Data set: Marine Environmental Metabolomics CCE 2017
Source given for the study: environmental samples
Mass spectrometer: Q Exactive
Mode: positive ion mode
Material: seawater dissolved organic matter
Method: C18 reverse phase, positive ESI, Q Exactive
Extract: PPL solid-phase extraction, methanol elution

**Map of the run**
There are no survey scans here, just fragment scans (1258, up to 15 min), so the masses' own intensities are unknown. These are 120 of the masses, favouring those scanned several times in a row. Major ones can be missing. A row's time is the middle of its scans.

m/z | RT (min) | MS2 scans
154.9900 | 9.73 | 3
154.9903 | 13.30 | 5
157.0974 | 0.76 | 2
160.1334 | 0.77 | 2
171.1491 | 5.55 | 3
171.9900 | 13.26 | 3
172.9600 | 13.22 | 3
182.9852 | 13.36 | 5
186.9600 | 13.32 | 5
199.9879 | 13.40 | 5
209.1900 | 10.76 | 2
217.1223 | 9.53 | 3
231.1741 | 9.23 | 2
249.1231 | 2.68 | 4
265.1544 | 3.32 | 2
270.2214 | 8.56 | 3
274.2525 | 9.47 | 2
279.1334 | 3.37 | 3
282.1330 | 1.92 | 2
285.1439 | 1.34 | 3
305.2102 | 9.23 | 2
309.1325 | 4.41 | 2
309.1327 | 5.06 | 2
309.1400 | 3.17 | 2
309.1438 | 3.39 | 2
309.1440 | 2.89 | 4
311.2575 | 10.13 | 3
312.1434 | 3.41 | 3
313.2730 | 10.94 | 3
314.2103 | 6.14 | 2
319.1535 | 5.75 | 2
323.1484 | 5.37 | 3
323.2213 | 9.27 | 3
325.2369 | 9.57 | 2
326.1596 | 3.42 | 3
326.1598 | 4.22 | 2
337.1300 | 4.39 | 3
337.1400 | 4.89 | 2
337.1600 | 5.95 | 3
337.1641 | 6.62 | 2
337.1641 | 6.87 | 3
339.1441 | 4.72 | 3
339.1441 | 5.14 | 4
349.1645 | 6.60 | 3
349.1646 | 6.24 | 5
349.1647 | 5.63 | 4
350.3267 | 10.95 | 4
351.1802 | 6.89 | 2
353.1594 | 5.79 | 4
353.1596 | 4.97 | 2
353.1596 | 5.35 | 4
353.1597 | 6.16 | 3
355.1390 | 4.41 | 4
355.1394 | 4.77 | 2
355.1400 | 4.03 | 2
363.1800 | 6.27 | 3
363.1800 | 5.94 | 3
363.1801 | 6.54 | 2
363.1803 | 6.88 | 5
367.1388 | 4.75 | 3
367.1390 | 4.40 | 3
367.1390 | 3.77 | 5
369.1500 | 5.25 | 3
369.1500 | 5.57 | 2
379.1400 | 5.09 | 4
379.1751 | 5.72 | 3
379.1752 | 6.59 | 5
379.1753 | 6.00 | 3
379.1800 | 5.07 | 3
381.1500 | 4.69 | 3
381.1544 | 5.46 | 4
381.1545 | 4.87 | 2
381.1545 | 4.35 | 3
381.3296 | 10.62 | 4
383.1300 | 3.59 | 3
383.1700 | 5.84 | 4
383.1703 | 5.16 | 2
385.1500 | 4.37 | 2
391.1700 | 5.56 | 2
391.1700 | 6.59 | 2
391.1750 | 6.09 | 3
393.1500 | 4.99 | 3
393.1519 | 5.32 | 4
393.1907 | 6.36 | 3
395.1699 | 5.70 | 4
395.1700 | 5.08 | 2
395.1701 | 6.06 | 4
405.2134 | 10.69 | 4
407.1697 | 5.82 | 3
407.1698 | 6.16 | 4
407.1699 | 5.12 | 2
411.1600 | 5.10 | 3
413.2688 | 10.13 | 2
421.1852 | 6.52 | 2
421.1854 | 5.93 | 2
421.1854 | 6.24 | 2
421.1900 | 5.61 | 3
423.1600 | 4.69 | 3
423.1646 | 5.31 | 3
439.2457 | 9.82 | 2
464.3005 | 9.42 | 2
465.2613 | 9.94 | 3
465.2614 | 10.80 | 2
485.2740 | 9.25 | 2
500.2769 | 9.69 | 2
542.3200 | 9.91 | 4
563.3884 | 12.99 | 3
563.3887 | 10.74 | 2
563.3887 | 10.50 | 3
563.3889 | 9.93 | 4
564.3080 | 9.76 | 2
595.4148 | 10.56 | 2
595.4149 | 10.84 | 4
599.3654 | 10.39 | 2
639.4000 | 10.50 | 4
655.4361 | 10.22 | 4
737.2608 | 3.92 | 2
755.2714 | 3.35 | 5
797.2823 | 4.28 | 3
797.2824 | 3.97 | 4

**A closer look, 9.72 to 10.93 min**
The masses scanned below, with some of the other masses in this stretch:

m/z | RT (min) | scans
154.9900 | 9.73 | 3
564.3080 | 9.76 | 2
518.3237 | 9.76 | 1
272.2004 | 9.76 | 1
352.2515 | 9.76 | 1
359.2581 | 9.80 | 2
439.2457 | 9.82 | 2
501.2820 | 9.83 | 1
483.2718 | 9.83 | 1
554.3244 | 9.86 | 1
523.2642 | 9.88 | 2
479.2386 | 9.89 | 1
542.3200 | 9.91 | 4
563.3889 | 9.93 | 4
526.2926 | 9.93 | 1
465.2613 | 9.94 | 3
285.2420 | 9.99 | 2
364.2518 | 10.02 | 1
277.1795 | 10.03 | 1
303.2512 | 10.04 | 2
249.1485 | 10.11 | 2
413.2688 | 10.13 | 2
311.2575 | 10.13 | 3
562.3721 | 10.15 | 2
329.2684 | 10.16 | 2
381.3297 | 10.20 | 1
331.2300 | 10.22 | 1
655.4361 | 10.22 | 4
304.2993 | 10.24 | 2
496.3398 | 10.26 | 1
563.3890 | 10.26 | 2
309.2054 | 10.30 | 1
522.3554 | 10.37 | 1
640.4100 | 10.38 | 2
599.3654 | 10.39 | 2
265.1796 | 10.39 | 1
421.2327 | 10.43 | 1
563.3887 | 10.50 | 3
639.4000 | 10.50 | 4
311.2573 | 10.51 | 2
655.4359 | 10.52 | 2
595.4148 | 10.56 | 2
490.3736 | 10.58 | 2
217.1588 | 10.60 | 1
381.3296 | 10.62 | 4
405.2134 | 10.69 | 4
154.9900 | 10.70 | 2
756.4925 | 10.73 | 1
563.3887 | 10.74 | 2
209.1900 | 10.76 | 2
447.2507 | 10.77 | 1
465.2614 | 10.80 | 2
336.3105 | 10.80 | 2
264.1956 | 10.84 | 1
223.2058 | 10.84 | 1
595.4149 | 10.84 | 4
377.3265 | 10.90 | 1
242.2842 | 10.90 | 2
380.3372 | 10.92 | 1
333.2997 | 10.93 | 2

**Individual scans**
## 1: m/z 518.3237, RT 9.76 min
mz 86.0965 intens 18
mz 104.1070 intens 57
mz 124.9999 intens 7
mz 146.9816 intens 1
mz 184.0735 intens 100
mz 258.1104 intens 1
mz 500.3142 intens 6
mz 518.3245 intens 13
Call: Fragments are those of a lysophosphatidylcholine. Mass fits LPC 18:3, C26H48NO7P, as [M+H]+.
Peaks: 518.3245 C26H49NO7P+ (precursor); 500.3142 C26H47NO6P+; 184.0735 C5H15NO4P+; 124.9999 C2H6O4P+; 104.1070 C5H14NO+; 86.0965 C5H12N+

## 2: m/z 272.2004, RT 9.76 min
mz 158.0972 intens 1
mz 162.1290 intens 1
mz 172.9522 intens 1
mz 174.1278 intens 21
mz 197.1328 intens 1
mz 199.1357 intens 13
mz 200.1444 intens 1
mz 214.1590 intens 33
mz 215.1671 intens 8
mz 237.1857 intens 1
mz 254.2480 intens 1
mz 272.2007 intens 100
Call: Ion formula probably C18H26NO+.
Peaks: 272.2007 C18H26NO+ (precursor); 215.1671 C15H21N+•; 214.1590 C15H20N+; 199.1357 C14H17N+•; 174.1278 C12H16N+

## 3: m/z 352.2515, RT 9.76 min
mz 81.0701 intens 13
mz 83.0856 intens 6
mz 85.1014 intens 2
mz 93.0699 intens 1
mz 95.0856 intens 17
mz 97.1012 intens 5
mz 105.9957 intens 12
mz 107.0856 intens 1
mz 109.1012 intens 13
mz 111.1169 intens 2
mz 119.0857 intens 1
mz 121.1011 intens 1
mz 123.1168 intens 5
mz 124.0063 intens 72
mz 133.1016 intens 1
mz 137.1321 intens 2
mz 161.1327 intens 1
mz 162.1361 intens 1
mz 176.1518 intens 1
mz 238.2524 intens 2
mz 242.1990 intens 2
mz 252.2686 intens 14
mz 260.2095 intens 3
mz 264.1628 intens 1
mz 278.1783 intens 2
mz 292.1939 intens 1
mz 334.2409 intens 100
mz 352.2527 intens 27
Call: C17H38NO4S+; most likely C17H37NO4S as [M+H]+. No structure assigned.
Peaks: 352.2527 C17H38NO4S+ (precursor); 334.2409 C17H36NO3S+; 252.2686 C17H34N+; 124.0063 C2H6NO3S+; 123.1168 C9H15+; 109.1012 C8H13+; 105.9957 C2H4NO2S+; 97.1012 C7H13+; 95.0856 C7H11+; 83.0856 C6H11+; 81.0701 C6H9+

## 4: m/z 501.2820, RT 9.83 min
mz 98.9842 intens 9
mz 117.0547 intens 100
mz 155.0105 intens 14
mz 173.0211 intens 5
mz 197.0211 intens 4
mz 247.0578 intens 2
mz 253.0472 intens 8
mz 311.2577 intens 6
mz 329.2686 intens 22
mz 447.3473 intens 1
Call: A weak lead: LPG 16:0;O, C22H45O10P, [M+H]+.
Peaks: 329.2686 C19H37O4+; 311.2577 C19H35O3+; 253.0472 C8H14O7P+; 197.0211 C5H10O6P+; 173.0211 C3H10O6P+; 155.0105 C3H8O5P+; 117.0547 C5H9O3+; 98.9842 H4O4P+

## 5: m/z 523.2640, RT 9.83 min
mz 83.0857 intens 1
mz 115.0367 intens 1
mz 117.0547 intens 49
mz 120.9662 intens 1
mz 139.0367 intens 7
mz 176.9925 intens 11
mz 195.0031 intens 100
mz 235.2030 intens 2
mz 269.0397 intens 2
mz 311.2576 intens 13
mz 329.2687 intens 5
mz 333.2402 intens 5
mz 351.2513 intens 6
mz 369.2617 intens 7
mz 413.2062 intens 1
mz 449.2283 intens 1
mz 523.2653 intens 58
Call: Appears at about the same time as scan 4, and together they fit one molecule, C22H45O10P, as [M+H]+ there and [M+Na]+ here. That would make the ion C22H45NaO10P+.
Peaks: 523.2653 C22H45NaO10P+ (precursor); 369.2617 C19H38NaO5+; 351.2513 C19H36NaO4+; 329.2687 C19H37O4+; 311.2576 C19H35O3+; 195.0031 C3H9NaO6P+; 176.9925 C3H7NaO5P+; 139.0367 C5H8NaO3+; 117.0547 C5H9O3+

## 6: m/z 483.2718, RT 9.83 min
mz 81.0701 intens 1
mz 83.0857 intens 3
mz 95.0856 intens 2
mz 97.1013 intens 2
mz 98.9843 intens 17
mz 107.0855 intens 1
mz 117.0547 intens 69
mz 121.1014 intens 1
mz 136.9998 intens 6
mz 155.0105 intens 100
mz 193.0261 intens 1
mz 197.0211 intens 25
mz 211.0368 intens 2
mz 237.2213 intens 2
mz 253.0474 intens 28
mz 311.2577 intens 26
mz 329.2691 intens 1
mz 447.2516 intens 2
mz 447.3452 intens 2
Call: Appears at about the same time as scan 4, and the two masses fit one molecule, C22H45O10P, as [M+H]+ there and [M+H-H2O]+ here. From this scan alone: [M+H]+ of LPG 16:1, C22H43O9P.
Peaks: 311.2577 C19H35O3+; 253.0474 C8H14O7P+; 197.0211 C5H10O6P+; 155.0105 C3H8O5P+; 136.9998 C3H6O4P+; 117.0547 C5H9O3+; 98.9843 H4O4P+

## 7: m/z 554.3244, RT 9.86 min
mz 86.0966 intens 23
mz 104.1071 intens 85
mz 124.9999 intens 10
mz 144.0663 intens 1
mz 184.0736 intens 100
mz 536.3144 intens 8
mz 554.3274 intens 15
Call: Lipid: LPC 21:6 (C29H48NO7P, [M+H]+). Double-bond position and branching are not determined.
Peaks: 554.3274 C29H49NO7P+ (precursor); 536.3144 C29H47NO6P+; 184.0736 C5H15NO4P+; 124.9999 C2H6O4P+; 104.1071 C5H14NO+; 86.0966 C5H12N+

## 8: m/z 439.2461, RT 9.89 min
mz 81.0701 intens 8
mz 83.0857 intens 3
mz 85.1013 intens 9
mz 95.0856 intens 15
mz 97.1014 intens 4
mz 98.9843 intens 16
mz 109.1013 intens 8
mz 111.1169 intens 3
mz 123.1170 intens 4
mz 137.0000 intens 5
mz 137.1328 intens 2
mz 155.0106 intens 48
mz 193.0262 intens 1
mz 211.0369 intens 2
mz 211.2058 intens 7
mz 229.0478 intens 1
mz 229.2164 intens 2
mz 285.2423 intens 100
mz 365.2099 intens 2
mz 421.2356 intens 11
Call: Composition C20H40O8P+; not identified further. Likely class: Glycerophospholipids.
Peaks: 421.2356 C20H38O7P+; 285.2423 C17H33O3+; 211.2058 C14H27O+; 155.0106 C3H8O5P+; 137.0000 C3H6O4P+; 123.1170 C9H15+; 109.1013 C8H13+; 98.9843 H4O4P+; 95.0856 C7H11+; 85.1013 C6H13+; 81.0701 C6H9+

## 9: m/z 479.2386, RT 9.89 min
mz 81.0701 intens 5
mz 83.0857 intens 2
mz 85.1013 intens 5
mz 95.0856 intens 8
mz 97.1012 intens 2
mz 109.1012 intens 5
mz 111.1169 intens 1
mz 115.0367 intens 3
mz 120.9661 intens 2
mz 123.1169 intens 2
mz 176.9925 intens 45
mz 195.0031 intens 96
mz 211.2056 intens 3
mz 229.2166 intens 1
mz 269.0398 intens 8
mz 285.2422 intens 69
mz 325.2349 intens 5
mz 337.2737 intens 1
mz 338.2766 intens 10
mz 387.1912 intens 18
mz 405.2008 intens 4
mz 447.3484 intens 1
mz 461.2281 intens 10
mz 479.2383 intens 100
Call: [M+Na]+ of LPG 14:0, C20H41O9P.
Peaks: 479.2383 C20H41NaO9P+ (precursor); 461.2281 C20H39NaO8P+; 405.2008 C17H35NaO7P+; 387.1912 C17H33NaO6P+; 325.2349 C17H34NaO4+; 285.2422 C17H33O3+; 269.0398 C6H15NaO8P+; 195.0031 C3H9NaO6P+; 176.9925 C3H7NaO5P+; 109.1012 C8H13+; 95.0856 C7H11+; 85.1013 C6H13+; 81.0701 C6H9+

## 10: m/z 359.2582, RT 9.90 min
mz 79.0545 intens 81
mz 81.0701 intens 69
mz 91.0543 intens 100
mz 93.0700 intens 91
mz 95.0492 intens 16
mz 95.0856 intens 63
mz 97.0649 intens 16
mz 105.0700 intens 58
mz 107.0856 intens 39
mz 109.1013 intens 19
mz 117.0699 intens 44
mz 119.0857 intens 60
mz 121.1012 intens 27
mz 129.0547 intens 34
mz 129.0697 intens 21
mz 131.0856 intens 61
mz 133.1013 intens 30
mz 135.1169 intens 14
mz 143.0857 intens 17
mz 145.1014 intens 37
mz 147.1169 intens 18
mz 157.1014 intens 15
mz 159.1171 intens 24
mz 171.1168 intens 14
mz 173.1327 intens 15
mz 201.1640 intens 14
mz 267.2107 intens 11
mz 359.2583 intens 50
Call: Composition C23H35O3+; not identified further.
Peaks: 359.2583 C23H35O3+ (precursor); 267.2107 C20H27+; 201.1640 C15H21+; 173.1327 C13H17+; 171.1168 C13H15+; 159.1171 C12H15+; 147.1169 C11H15+; 143.0857 C11H11+; 135.1169 C10H15+; 133.1013 C10H13+; 131.0856 C10H11+; 129.0697 C10H9+; 129.0547 C6H9O3+; 121.1012 C9H13+; 119.0857 C9H11+; 117.0699 C9H9+; 109.1013 C8H13+; 107.0856 C8H11+; 105.0700 C8H9+; 97.0649 C6H9O+; 95.0856 C7H11+; 95.0492 C6H7O+; 93.0700 C7H9+; 91.0543 C7H7+; 81.0701 C6H9+; 79.0545 C6H7+

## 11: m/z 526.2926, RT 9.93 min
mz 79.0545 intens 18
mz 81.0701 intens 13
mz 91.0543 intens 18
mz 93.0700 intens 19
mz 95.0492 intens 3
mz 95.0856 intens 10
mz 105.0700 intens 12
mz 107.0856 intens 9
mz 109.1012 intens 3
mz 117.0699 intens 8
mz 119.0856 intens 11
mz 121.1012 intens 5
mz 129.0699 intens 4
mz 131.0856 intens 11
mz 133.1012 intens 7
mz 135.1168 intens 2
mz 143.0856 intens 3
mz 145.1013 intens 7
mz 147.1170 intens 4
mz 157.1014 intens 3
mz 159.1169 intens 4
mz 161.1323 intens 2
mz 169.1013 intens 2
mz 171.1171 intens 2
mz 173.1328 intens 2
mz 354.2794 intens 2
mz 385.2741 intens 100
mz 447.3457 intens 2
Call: Fragments are those of a lysophosphatidylethanolamine. Mass fits LPE 22:6, C27H44NO7P, as [M+H]+.
Peaks: 385.2741 C25H37O3+; 159.1169 C12H15+; 133.1012 C10H13+; 131.0856 C10H11+; 121.1012 C9H13+; 119.0856 C9H11+; 117.0699 C9H9+; 107.0856 C8H11+; 105.0700 C8H9+; 95.0856 C7H11+; 93.0700 C7H9+; 91.0543 C7H7+; 81.0701 C6H9+; 79.0545 C6H7+

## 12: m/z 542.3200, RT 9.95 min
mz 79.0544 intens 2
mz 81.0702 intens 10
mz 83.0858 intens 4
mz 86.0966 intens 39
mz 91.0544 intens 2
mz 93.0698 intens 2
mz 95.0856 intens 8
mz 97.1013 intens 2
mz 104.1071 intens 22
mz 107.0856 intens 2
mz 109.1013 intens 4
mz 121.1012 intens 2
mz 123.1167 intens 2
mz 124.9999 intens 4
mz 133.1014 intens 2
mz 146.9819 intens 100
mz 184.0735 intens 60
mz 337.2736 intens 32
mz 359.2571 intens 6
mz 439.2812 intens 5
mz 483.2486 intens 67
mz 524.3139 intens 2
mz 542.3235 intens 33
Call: C26H50NNaO7P+; most likely C26H50NO7P as [M+Na]+. No structure assigned. Likely class: Glycerophospholipids.
Peaks: 542.3235 C26H50NNaO7P+ (precursor); 483.2486 C23H41NaO7P+; 337.2736 C21H37O3+; 146.9819 C2H5NaO4P+; 109.1013 C8H13+; 104.1071 C5H14NO+; 95.0856 C7H11+; 86.0966 C5H12N+; 81.0702 C6H9+

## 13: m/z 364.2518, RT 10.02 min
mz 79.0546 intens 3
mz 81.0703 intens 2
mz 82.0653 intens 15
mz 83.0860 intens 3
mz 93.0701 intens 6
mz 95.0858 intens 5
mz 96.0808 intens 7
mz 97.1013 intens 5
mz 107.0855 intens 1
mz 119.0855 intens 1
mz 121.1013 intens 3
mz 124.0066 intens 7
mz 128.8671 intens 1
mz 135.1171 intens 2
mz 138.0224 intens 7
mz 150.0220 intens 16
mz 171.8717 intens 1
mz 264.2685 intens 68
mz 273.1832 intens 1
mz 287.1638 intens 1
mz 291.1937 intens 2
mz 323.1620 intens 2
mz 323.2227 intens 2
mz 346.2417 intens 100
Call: C18H38NO4S+; most likely C18H37NO4S as [M+H]+. No structure assigned.
Peaks: 346.2417 C18H36NO3S+; 264.2685 C18H34N+; 150.0220 C4H8NO3S+; 138.0224 C3H8NO3S+; 124.0066 C2H6NO3S+; 97.1013 C7H13+; 96.0808 C6H10N+; 95.0858 C7H11+; 93.0701 C7H9+; 82.0653 C5H8N+
Chance of each structure for C18H37NO4S [M+H]+: CCCCCCCCCCCCCC=CC(O)C(N)CS(=O)(=O)O (in silico): 20%; none of these: 80%

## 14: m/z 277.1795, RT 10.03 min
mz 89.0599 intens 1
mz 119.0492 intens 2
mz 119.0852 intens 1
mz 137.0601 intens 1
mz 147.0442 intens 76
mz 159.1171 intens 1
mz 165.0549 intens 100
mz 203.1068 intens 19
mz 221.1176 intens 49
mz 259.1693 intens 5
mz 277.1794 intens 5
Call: Composition C17H25O3+; not identified further. Likely class: Cinnamic acids and derivatives.
Peaks: 277.1794 C17H25O3+ (precursor); 259.1693 C17H23O2+; 221.1176 C13H17O3+; 203.1068 C13H15O2+; 165.0549 C9H9O3+; 147.0442 C9H7O2+

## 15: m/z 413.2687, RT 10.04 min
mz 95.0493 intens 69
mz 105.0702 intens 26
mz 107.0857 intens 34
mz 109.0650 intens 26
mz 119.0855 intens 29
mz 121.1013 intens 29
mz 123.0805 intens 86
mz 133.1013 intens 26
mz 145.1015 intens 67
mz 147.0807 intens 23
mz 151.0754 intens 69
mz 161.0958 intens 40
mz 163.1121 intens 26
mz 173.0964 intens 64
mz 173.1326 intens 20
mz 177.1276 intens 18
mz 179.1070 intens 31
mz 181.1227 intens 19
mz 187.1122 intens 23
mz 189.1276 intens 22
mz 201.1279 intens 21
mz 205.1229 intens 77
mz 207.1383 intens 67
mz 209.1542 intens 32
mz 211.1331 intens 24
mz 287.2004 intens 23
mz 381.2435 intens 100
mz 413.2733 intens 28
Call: Composition C26H37O4+; not identified further.
Peaks: 413.2733 C26H37O4+ (precursor); 381.2435 C25H33O3+; 287.2004 C19H27O2+; 211.1331 C12H19O3+; 209.1542 C13H21O2+; 207.1383 C13H19O2+; 205.1229 C13H17O2+; 201.1279 C14H17O+; 189.1276 C13H17O+; 187.1122 C13H15O+; 181.1227 C11H17O2+; 179.1070 C11H15O2+; 177.1276 C12H17O+; 173.1326 C13H17+; 173.0964 C12H13O+; 163.1121 C11H15O+; 161.0958 C11H13O+; 151.0754 C9H11O2+; 147.0807 C10H11O+; 133.1013 C10H13+; 123.0805 C8H11O+; 121.1013 C9H13+; 119.0855 C9H11+; 109.0650 C7H9O+; 107.0857 C8H11+; 105.0702 C8H9+; 95.0493 C6H7O+

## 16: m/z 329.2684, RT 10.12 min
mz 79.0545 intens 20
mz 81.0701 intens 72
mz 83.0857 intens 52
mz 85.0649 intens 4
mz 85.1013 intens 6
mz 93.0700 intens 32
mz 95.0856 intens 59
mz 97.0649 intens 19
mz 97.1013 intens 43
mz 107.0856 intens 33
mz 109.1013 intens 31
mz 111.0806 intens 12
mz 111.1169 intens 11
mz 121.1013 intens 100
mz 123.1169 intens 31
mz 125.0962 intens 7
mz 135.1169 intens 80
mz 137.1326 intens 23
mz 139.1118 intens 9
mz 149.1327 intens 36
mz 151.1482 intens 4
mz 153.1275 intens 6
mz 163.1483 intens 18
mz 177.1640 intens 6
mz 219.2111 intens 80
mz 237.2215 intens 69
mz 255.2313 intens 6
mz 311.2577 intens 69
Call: C19H37O4+; most likely C19H36O4 as [M+H]+. No structure assigned. Likely class: Glycerolipids.
Peaks: 311.2577 C19H35O3+; 255.2313 C16H31O2+; 237.2215 C16H29O+; 219.2111 C16H27+; 177.1640 C13H21+; 163.1483 C12H19+; 153.1275 C10H17O+; 149.1327 C11H17+; 139.1118 C9H15O+; 137.1326 C10H17+; 135.1169 C10H15+; 125.0962 C8H13O+; 123.1169 C9H15+; 121.1013 C9H13+; 111.1169 C8H15+; 111.0806 C7H11O+; 109.1013 C8H13+; 107.0856 C8H11+; 97.1013 C7H13+; 97.0649 C6H9O+; 95.0856 C7H11+; 93.0700 C7H9+; 85.1013 C6H13+; 83.0857 C6H11+; 81.0701 C6H9+; 79.0545 C6H7+

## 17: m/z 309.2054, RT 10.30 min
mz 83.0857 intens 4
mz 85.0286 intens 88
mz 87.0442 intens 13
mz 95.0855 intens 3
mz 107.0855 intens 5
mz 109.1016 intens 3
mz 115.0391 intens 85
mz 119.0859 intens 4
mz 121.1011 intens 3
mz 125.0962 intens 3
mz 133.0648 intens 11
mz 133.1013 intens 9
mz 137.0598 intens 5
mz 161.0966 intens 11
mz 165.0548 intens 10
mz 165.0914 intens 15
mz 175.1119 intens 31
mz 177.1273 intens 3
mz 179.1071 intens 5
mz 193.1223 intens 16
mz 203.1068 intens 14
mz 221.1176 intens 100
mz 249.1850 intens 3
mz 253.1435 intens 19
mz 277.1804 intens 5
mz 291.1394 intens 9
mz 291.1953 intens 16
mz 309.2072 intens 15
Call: Composition C18H29O4+; not identified further.
Peaks: 309.2072 C18H29O4+ (precursor); 291.1953 C18H27O3+; 277.1804 C17H25O3+; 253.1435 C14H21O4+; 221.1176 C13H17O3+; 193.1223 C12H17O2+; 179.1071 C11H15O2+; 175.1119 C12H15O+; 165.0914 C10H13O2+; 165.0548 C9H9O3+; 161.0966 C11H13O+; 137.0598 C8H9O2+; 133.1013 C10H13+; 133.0648 C9H9O+; 115.0391 C5H7O3+; 107.0855 C8H11+; 87.0442 C4H7O2+; 85.0286 C4H5O2+

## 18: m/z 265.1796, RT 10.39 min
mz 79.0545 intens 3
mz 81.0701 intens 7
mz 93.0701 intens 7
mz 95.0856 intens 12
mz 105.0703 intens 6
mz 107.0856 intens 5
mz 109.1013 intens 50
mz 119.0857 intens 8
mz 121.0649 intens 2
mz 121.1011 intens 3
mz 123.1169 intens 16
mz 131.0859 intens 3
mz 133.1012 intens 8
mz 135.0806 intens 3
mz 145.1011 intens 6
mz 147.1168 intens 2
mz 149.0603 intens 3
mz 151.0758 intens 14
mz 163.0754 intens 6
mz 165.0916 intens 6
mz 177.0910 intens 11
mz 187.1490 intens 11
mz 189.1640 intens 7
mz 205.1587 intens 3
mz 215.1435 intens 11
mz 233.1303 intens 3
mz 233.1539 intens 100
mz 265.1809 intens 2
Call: C16H25O3+; most likely C16H24O3 as [M+H]+. No structure assigned.
Peaks: 265.1809 C16H25O3+ (precursor); 233.1539 C15H21O2+; 215.1435 C15H19O+; 189.1640 C14H21+; 187.1490 C14H19+; 177.0910 C11H13O2+; 165.0916 C10H13O2+; 163.0754 C10H11O2+; 151.0758 C9H11O2+; 133.1012 C10H13+; 123.1169 C9H15+; 119.0857 C9H11+; 109.1013 C8H13+; 107.0856 C8H11+; 105.0703 C8H9+; 95.0856 C7H11+; 93.0701 C7H9+; 81.0701 C6H9+

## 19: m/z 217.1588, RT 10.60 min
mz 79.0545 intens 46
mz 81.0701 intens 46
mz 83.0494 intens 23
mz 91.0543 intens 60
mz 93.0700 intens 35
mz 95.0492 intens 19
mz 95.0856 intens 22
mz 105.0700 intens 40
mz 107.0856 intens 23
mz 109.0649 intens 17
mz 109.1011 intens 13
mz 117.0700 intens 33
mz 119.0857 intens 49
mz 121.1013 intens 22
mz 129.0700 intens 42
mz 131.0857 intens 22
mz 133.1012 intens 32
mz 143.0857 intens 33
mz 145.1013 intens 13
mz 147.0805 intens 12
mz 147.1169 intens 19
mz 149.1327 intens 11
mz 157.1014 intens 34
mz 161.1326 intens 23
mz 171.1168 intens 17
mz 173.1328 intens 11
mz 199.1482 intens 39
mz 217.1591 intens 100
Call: Composition C15H21O+; not identified further.
Peaks: 217.1591 C15H21O+ (precursor); 199.1482 C15H19+; 173.1328 C13H17+; 171.1168 C13H15+; 161.1326 C12H17+; 149.1327 C11H17+; 147.1169 C11H15+; 147.0805 C10H11O+; 143.0857 C11H11+; 133.1012 C10H13+; 131.0857 C10H11+; 129.0700 C10H9+; 121.1013 C9H13+; 119.0857 C9H11+; 117.0700 C9H9+; 109.1011 C8H13+; 109.0649 C7H9O+; 107.0856 C8H11+; 105.0700 C8H9+; 95.0856 C7H11+; 95.0492 C6H7O+; 93.0700 C7H9+; 91.0543 C7H7+; 83.0494 C5H7O+; 81.0701 C6H9+; 79.0545 C6H7+

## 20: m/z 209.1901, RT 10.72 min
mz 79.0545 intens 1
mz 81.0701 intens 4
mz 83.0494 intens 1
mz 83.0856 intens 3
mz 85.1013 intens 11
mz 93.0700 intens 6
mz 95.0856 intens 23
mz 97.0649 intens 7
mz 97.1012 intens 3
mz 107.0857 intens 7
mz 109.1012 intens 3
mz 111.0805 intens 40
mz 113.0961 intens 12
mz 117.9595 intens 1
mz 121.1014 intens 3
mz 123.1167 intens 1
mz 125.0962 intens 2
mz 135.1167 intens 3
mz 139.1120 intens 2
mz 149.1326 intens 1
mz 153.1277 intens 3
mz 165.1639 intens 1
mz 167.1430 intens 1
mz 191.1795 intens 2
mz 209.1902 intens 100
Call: Composition C14H25O+; not identified further.
Peaks: 209.1902 C14H25O+ (precursor); 191.1795 C14H23+; 153.1277 C10H17O+; 139.1120 C9H15O+; 135.1167 C10H15+; 125.0962 C8H13O+; 121.1014 C9H13+; 113.0961 C7H13O+; 111.0805 C7H11O+; 109.1012 C8H13+; 107.0857 C8H11+; 97.1012 C7H13+; 97.0649 C6H9O+; 95.0856 C7H11+; 93.0700 C7H9+; 85.1013 C6H13+; 83.0856 C6H11+; 81.0701 C6H9+

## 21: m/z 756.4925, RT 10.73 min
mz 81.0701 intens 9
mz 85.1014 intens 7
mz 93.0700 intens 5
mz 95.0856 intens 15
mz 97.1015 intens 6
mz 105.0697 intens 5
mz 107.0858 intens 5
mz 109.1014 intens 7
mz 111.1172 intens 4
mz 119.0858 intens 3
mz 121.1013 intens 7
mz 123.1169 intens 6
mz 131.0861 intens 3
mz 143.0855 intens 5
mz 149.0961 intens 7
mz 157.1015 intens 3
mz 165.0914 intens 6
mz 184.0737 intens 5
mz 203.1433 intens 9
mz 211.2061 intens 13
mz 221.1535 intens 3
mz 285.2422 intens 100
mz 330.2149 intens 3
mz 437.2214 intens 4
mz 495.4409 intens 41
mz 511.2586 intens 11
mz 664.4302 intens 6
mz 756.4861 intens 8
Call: [M+NH4]+ of SQDG 14:0_14:0, C37H70O12S (rule-based lipid annotation).
Peaks: 756.4861 C37H74NO12S+ (precursor); 511.2586 C23H43O10S+; 495.4409 C31H59O4+; 437.2214 C20H37O8S+; 285.2422 C17H33O3+; 211.2061 C14H27O+; 203.1433 C14H19O+; 165.0914 C10H13O2+; 149.0961 C10H13O+; 143.0855 C11H11+; 123.1169 C9H15+; 121.1013 C9H13+; 111.1172 C8H15+; 109.1014 C8H13+; 107.0858 C8H11+; 105.0697 C8H9+; 97.1015 C7H13+; 95.0856 C7H11+; 93.0700 C7H9+; 85.1014 C6H13+; 81.0701 C6H9+

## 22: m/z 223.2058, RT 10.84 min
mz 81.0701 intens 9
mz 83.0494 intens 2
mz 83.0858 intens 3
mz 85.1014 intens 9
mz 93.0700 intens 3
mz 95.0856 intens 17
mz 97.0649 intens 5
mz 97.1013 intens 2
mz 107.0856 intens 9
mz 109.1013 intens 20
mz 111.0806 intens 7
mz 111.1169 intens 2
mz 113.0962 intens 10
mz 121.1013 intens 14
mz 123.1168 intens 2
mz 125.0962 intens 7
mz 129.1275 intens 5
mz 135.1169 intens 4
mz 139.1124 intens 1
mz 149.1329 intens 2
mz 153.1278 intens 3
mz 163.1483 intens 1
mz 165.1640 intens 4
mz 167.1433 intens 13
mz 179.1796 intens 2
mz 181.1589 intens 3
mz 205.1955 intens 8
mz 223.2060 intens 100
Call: Composition C15H27O+; not identified further.
Peaks: 223.2060 C15H27O+ (precursor); 205.1955 C15H25+; 181.1589 C12H21O+; 179.1796 C13H23+; 167.1433 C11H19O+; 165.1640 C12H21+; 163.1483 C12H19+; 153.1278 C10H17O+; 149.1329 C11H17+; 139.1124 C9H15O+; 135.1169 C10H15+; 129.1275 C8H17O+; 125.0962 C8H13O+; 123.1168 C9H15+; 121.1013 C9H13+; 113.0962 C7H13O+; 111.1169 C8H15+; 111.0806 C7H11O+; 109.1013 C8H13+; 107.0856 C8H11+; 97.1013 C7H13+; 97.0649 C6H9O+; 95.0856 C7H11+; 93.0700 C7H9+; 85.1014 C6H13+; 83.0858 C6H11+; 83.0494 C5H7O+; 81.0701 C6H9+

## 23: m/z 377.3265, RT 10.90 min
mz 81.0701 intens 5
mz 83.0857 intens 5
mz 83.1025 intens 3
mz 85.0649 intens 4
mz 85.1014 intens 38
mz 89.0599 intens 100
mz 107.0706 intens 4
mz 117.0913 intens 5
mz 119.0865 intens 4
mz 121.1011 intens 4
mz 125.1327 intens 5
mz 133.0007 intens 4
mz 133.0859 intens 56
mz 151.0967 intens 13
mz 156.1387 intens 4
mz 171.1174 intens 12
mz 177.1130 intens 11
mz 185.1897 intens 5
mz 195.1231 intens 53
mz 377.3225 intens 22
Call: Composition C21H45O5+; not identified further. Likely class: Organooxygen compounds.
Peaks: 377.3225 C21H45O5+ (precursor); 195.1231 C8H19O5+; 185.1897 C12H25O+; 151.0967 C6H15O4+; 125.1327 C9H17+; 117.0913 C6H13O2+; 107.0706 C4H11O3+; 85.1014 C6H13+; 85.0649 C5H9O+; 83.0857 C6H11+; 81.0701 C6H9+

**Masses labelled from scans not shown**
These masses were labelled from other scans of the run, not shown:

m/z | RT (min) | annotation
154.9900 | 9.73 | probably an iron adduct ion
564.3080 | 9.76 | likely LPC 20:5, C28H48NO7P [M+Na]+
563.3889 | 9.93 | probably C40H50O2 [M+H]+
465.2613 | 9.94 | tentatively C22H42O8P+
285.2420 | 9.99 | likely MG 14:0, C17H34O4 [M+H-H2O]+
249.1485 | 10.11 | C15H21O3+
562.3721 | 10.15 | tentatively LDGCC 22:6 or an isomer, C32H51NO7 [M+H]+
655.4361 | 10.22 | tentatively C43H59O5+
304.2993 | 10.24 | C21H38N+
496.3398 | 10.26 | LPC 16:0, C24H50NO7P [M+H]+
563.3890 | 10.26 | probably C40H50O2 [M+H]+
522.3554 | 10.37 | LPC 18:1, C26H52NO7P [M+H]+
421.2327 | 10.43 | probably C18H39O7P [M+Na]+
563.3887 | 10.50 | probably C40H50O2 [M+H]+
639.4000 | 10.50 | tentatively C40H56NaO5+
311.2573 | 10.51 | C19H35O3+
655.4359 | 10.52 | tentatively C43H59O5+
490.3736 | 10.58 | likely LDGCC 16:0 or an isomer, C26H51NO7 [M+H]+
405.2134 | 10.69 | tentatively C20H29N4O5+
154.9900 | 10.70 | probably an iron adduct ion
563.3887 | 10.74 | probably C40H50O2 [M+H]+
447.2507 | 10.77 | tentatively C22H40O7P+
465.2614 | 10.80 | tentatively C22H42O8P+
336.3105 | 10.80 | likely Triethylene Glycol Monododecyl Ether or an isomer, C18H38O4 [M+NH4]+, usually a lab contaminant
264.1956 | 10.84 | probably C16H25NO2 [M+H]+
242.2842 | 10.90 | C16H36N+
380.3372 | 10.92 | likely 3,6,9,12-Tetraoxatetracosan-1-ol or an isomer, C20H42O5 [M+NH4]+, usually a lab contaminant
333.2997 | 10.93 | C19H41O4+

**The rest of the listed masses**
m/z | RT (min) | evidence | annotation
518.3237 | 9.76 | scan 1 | LPC 18:3, C26H48NO7P [M+H]+
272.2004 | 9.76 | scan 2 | tentatively C18H26NO+
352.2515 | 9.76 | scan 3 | probably C17H37NO4S [M+H]+
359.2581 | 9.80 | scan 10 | C23H35O3+
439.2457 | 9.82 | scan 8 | C20H40O8P+
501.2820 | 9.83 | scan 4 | tentatively LPG 16:0;O, C22H45O10P [M+H]+
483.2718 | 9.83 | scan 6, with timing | LPG 16:1, C22H43O9P [M+H]+, though it may just be [M+H-H2O]+ of the molecule that gives 501.2820 (tentatively LPG 16:0;O)
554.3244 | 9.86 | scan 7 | LPC 21:6, C29H48NO7P [M+H]+
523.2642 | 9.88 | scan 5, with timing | probably [M+Na]+ of the molecule that gives 501.2820 (tentatively LPG 16:0;O)
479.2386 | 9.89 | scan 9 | LPG 14:0, C20H41O9P [M+Na]+
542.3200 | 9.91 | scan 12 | probably C26H50NO7P [M+Na]+
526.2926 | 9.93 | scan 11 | LPE 22:6, C27H44NO7P [M+H]+
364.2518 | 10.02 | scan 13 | probably C18H37NO4S [M+H]+
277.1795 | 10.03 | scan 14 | C17H25O3+
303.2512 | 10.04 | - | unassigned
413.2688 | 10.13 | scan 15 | C26H37O4+
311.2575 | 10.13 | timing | probably [M+H-H2O]+ of the molecule that gives 329.2684 (C19H36O4)
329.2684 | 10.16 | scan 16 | probably C19H36O4 [M+H]+
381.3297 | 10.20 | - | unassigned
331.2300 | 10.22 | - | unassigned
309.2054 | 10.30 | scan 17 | C18H29O4+
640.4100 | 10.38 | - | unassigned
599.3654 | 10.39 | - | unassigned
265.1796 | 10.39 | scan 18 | probably C16H24O3 [M+H]+
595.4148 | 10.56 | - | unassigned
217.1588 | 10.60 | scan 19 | C15H21O+
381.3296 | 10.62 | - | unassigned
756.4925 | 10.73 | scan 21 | SQDG 14:0_14:0, C37H70O12S [M+NH4]+
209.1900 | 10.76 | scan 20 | C14H25O+
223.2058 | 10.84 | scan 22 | C15H27O+
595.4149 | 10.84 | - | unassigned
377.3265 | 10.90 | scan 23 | C21H45O5+

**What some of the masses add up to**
- At 9.83 min, 2 masses probably come from one molecule, tentatively LPG 16:0;O (C22H45O10P): 501.2820 [M+H]+ and 523.2642 [M+Na]+.
- At 10.16 min, 2 masses probably come from one molecule, C19H36O4: 329.2684 [M+H]+ and 311.2575 [M+H-H2O]+.